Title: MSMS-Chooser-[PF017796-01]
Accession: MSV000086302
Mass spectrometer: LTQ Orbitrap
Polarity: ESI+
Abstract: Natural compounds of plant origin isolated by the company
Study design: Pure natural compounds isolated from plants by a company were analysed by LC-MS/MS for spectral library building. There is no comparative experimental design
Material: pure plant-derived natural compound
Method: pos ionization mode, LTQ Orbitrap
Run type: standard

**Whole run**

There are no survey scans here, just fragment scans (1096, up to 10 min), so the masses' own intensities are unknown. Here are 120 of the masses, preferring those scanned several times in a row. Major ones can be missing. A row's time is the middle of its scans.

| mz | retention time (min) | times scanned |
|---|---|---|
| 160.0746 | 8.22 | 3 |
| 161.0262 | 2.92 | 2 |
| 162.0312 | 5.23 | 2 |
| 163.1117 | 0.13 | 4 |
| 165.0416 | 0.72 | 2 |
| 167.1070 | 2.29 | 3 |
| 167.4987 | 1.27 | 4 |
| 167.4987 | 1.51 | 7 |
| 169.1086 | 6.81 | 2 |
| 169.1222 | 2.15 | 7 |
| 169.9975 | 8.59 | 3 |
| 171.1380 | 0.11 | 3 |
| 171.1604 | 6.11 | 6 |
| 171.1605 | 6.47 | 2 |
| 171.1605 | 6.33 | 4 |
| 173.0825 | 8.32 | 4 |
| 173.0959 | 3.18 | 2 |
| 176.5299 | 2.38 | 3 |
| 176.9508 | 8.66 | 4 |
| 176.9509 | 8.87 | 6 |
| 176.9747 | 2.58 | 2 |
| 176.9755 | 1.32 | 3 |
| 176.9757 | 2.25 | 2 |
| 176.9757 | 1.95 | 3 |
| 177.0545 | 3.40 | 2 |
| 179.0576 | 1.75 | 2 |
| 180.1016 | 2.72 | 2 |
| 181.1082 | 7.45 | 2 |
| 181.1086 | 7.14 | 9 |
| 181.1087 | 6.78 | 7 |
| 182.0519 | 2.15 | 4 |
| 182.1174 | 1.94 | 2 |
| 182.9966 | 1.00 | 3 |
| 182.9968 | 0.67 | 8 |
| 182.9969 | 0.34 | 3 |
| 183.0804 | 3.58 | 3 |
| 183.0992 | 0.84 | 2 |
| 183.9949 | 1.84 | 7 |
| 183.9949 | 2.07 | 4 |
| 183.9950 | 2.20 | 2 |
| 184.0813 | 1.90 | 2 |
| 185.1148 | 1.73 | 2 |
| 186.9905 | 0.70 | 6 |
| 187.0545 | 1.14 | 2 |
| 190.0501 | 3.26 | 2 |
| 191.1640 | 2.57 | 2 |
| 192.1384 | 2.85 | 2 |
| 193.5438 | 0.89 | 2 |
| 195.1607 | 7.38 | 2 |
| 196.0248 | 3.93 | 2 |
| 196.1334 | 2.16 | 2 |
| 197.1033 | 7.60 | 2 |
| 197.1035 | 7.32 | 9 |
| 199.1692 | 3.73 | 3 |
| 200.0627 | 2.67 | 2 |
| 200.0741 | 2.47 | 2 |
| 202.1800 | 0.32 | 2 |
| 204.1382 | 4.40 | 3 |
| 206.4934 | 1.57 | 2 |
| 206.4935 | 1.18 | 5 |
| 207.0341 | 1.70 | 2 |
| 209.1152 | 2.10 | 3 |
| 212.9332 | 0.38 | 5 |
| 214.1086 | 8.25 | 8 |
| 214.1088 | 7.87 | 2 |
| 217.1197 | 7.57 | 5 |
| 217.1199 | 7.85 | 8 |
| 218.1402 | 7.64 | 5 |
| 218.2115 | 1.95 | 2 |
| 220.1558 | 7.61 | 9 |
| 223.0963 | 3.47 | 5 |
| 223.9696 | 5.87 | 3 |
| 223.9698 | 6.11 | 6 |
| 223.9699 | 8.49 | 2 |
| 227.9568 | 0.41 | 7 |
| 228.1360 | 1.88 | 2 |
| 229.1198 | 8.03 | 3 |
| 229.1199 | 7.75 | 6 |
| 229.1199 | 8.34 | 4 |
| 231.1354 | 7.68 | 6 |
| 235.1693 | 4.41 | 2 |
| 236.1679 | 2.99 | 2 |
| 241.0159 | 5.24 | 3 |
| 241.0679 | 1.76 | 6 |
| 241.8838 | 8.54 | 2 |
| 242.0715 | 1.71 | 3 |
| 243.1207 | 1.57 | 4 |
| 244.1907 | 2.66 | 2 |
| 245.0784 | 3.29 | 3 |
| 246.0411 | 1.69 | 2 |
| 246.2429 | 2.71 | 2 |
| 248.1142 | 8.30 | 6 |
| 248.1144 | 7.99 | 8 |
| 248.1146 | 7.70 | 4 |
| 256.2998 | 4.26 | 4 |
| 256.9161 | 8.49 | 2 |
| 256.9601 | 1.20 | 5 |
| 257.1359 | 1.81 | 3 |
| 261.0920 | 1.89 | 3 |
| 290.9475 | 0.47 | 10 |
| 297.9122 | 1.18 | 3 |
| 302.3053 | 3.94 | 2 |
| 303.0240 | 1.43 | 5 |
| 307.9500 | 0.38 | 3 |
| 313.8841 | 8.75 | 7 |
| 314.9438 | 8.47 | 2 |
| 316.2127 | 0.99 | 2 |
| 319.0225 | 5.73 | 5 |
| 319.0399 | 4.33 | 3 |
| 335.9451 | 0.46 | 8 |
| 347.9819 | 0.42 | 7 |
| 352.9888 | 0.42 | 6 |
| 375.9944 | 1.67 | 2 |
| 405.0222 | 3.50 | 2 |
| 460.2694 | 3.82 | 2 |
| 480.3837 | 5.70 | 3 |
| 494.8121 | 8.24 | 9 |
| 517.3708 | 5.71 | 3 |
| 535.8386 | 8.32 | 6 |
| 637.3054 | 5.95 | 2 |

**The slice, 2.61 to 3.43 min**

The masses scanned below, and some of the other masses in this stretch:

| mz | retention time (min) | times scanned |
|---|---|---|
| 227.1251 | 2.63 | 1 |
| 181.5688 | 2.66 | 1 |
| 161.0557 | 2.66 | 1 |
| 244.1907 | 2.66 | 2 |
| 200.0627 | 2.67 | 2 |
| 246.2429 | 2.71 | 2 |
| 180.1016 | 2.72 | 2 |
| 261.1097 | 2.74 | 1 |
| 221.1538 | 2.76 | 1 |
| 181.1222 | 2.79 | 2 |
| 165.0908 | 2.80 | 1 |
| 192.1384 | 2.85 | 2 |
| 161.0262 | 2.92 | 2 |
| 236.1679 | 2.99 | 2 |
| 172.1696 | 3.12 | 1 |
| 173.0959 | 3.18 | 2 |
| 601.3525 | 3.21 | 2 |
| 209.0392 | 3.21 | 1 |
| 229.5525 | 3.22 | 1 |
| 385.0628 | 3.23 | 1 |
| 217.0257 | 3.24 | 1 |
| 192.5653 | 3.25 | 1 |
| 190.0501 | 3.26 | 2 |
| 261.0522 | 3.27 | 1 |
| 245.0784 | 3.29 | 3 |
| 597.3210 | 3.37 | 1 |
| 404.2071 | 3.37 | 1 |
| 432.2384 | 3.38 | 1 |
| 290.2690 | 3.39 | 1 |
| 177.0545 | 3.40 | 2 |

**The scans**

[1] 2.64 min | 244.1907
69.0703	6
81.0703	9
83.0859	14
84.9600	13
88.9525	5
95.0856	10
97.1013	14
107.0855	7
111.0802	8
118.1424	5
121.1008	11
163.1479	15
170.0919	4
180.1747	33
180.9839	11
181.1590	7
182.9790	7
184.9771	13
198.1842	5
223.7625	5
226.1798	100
C13H26NO3+; most likely C13H25NO3 as [M+H]+. No structure assigned. Confidence 0.94. Likely class: Fatty Acyls.
Peak assignments: m/z 69.0703 C5H9+; m/z 81.0703 C6H9+; m/z 83.0859 C6H11+; m/z 95.0856 C7H11+; m/z 97.1013 C7H13+; m/z 107.0855 C8H11+; m/z 111.0802 C7H11O+; m/z 121.1008 C9H13+; m/z 163.1479 C12H19+; m/z 180.1747 C12H22N+; m/z 181.1590 C12H21O+; m/z 226.1798 C13H24NO2+
Chance of each structure for C13H25NO3 [M+H]+: 0.21 13-amino-13-oxotridecanoic acid, NC(=O)CCCCCCCCCCCC(=O)O (in silico); 0.79 none of these

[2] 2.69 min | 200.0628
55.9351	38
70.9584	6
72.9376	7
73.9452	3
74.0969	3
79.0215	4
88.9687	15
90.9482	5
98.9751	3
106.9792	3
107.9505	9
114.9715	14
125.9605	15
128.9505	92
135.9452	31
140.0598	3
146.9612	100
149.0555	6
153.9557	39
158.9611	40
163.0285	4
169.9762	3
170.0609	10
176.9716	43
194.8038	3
Reads as inorganic or metal-containing ion. Confidence 0.80.

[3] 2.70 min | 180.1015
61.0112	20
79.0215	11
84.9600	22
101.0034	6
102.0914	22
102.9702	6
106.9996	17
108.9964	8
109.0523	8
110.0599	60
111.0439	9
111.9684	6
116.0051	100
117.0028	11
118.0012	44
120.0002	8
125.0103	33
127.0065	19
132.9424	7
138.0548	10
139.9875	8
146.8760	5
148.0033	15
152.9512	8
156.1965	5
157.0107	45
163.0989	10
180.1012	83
Ion formula probably C10H14NO2+. Much of the strong signal is not assigned to this ion.

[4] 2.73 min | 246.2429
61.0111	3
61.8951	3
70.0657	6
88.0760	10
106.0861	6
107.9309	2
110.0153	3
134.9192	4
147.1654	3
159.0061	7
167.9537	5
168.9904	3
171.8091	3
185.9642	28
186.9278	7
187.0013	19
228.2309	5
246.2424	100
The ion is C14H32NO2+.

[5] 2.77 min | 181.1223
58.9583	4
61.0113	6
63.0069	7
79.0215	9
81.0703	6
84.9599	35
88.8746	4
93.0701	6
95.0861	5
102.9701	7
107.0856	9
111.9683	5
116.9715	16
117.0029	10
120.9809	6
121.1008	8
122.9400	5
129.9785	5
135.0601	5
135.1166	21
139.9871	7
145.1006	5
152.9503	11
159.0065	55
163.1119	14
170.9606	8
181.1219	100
Ion formula probably C11H17O2+. This spectrum alone may not be enough to confirm it.

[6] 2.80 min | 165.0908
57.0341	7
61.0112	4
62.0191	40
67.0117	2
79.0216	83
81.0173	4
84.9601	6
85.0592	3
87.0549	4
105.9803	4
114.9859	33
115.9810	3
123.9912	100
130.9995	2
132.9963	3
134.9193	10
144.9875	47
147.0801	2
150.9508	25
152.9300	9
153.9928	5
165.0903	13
C10H13O2+; most likely C10H12O2 as [M+H]+. No structure assigned. Much of the strong signal is not assigned to this ion.

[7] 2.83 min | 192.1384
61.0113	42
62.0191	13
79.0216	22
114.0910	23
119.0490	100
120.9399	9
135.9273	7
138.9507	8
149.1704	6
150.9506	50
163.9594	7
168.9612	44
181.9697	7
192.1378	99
Ion formula probably C12H18NO+. This spectrum alone may not be enough to confirm it.

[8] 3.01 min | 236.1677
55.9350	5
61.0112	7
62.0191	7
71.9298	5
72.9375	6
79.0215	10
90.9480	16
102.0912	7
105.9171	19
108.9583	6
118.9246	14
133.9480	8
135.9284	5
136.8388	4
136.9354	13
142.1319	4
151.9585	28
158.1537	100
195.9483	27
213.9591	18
Formula candidates: C11H26NO2S+ 0.09. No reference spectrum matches.

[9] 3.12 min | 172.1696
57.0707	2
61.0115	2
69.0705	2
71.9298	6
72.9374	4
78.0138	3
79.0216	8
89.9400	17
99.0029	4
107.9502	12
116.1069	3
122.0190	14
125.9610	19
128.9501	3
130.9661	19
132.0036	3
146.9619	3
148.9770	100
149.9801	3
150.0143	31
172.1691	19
Ion formula probably C10H22NO+. This spectrum alone may not be enough to confirm it. Much of the strong signal is not assigned to this ion.

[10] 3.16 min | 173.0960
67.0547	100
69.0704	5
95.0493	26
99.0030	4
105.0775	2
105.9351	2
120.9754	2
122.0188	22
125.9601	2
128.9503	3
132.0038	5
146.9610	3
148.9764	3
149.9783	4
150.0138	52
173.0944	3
Ion formula probably C12H13O+. Confidence 0.61.
Peak assignments: m/z 67.0547 C5H7+; m/z 69.0704 C5H9+; m/z 95.0493 C6H7O+; m/z 173.0944 C12H13O+ (precursor)

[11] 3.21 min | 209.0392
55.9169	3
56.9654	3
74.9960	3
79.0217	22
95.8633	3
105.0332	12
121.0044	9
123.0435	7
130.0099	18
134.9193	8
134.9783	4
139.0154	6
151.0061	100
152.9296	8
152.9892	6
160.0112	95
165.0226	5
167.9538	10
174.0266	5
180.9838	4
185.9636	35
Reads as inorganic or metal-containing ion. Confidence 0.80.

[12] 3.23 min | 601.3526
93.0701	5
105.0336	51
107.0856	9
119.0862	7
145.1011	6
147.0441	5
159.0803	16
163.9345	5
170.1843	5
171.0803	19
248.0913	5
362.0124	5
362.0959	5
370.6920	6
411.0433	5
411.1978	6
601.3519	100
Ion formula probably C38H49O6+. Confidence 0.74.
Peak assignments: m/z 93.0701 C7H9+; m/z 105.0336 C7H5O+; m/z 107.0856 C8H11+; m/z 119.0862 C9H11+; m/z 145.1011 C11H13+; m/z 147.0441 C9H7O2+; m/z 159.0803 C11H11O+; m/z 171.0803 C12H11O+; m/z 411.1978 C28H27O3+; m/z 601.3519 C38H49O6+ (precursor)

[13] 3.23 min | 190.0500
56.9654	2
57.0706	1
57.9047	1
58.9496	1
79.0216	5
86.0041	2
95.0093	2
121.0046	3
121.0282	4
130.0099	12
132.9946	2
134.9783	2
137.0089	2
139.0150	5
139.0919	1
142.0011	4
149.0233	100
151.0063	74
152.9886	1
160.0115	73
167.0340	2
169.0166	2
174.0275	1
Ion formula probably C10H8NO3+. This spectrum alone may not be enough to confirm it.

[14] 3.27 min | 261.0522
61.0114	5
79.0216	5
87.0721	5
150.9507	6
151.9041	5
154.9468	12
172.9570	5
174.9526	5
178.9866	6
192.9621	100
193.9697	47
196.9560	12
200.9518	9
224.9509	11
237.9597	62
Reads as inorganic or metal-containing ion. Confidence 0.65.

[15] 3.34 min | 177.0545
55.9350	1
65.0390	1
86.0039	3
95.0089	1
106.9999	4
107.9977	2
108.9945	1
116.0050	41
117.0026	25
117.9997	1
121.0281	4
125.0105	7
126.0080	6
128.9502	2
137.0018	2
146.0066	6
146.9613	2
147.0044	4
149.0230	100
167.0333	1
The ion is C10H9O3+. Possibly formed in the source. Confidence 0.95.
Peak assignments: m/z 149.0230 C8H5O3+

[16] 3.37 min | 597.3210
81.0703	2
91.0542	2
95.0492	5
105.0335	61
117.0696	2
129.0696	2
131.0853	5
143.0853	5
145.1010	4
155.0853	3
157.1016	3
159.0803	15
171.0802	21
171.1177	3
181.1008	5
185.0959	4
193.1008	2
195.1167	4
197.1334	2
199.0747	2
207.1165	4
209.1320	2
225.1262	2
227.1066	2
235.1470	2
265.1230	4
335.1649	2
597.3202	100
Fragments with one fitting formula: 157.1016 C12H13+, 145.1010 C11H13+, 143.0853 C11H11+, 131.0853 C10H11+, 95.0492 C6H7O+. Formula candidates: C38H45O6+ 0.47. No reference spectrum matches.

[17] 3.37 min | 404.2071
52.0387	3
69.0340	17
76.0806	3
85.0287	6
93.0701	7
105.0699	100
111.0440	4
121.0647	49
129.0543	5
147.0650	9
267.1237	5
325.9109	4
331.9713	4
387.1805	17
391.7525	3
C22H30NO6+; most likely C22H26O6 as [M+NH4]+. No structure assigned. Confidence 0.96.
Peak assignments: m/z 69.0340 C4H5O+; m/z 85.0287 C4H5O2+; m/z 93.0701 C7H9+; m/z 105.0699 C8H9+; m/z 121.0647 C8H9O+; m/z 129.0543 C6H9O3+; m/z 147.0650 C6H11O4+; m/z 267.1237 C14H19O5+; m/z 387.1805 C22H27O6+
Chance of each structure for C22H26O6 [M+NH4]+: 0.47 Cc1ccc(C2OC3COC(c4ccc(C)cc4)OC3C(C(O)CO)O2)cc1; 0.09 Cc1ccc(C2OCC(C(O)C(O)C3COC(c4ccc(C)cc4)O3)O2)cc1; 0.04 Cc1ccccc1C1OC2COC(c3ccccc3C)OC2C(C(O)CO)O1; 0.03 Cc1ccc(C2OCC(C3OC(c4ccc(C)cc4)OC3C(O)CO)O2)cc1; 0.37 none of these

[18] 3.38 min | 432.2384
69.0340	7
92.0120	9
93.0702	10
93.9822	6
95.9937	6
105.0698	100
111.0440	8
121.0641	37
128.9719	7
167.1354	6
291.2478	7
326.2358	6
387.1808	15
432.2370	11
Ion formula probably C24H34NO6+. Confidence 0.85.
Peak assignments: m/z 69.0340 C4H5O+; m/z 93.0702 C7H9+; m/z 105.0698 C8H9+; m/z 111.0440 C6H7O2+; m/z 121.0641 C8H9O+; m/z 387.1808 C22H27O6+; m/z 432.2370 C24H34NO6+ (precursor)

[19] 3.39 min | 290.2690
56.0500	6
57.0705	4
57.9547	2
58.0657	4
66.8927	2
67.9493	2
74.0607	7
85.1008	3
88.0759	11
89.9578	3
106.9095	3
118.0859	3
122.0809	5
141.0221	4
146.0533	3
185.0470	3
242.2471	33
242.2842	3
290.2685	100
The ion is C16H36NO3+. Confidence 0.99.
Peak assignments: m/z 56.0500 C3H6N+; m/z 57.0705 C4H9+; m/z 58.0657 C3H8N+; m/z 74.0607 C3H8NO+; m/z 85.1008 C6H13+; m/z 88.0759 C4H10NO+; m/z 118.0859 C5H12NO2+; m/z 122.0809 C4H12NO3+; m/z 242.2471 C15H32NO+; m/z 290.2685 C16H36NO3+ (precursor)
Chance of each structure for C16H35NO3 [M+H]+: 0.52 N,N-bis(2-hydroxyethyl)dodecan-1-amine oxide, CCCCCCCCCCCC[N+]([O-])(CCO)CCO; 0.48 none of these

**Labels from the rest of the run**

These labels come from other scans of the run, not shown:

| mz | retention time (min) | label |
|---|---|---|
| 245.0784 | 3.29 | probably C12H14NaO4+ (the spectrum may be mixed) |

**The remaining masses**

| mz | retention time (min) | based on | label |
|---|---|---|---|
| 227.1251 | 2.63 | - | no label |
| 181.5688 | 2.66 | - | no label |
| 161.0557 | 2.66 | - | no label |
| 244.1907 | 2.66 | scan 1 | probably C13H25NO3 [M+H]+ |
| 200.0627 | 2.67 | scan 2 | probably an inorganic or metal-containing ion |
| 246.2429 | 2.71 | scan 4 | probably C14H32NO2+ |
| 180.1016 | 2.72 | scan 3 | tentatively C10H14NO2+ (the spectrum may be mixed) |
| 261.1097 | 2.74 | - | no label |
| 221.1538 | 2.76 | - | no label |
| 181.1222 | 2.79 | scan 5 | tentatively C11H17O2+ |
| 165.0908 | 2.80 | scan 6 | probably C10H12O2 [M+H]+ (the spectrum may be mixed) |
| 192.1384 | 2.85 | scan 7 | tentatively C12H18NO+ |
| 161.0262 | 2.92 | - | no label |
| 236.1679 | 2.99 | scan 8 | no label |
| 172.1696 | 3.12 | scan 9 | tentatively C10H22NO+ (the spectrum may be mixed) |
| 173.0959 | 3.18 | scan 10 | tentatively C12H13O+ |
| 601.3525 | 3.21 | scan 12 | tentatively C38H49O6+ |
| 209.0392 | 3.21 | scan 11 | probably an inorganic or metal-containing ion |
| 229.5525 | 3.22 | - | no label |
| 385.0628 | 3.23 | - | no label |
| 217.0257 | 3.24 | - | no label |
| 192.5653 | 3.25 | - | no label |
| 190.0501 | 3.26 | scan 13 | tentatively C10H8NO3+ |
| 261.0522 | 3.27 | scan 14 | probably an inorganic or metal-containing ion |
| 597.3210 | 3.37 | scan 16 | no label |
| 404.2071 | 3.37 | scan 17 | probably C22H26O6 [M+NH4]+ |
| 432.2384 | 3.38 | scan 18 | tentatively C24H34NO6+ |
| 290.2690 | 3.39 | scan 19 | C16H36NO3+ |
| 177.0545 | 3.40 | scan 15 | probably C10H9O3+ |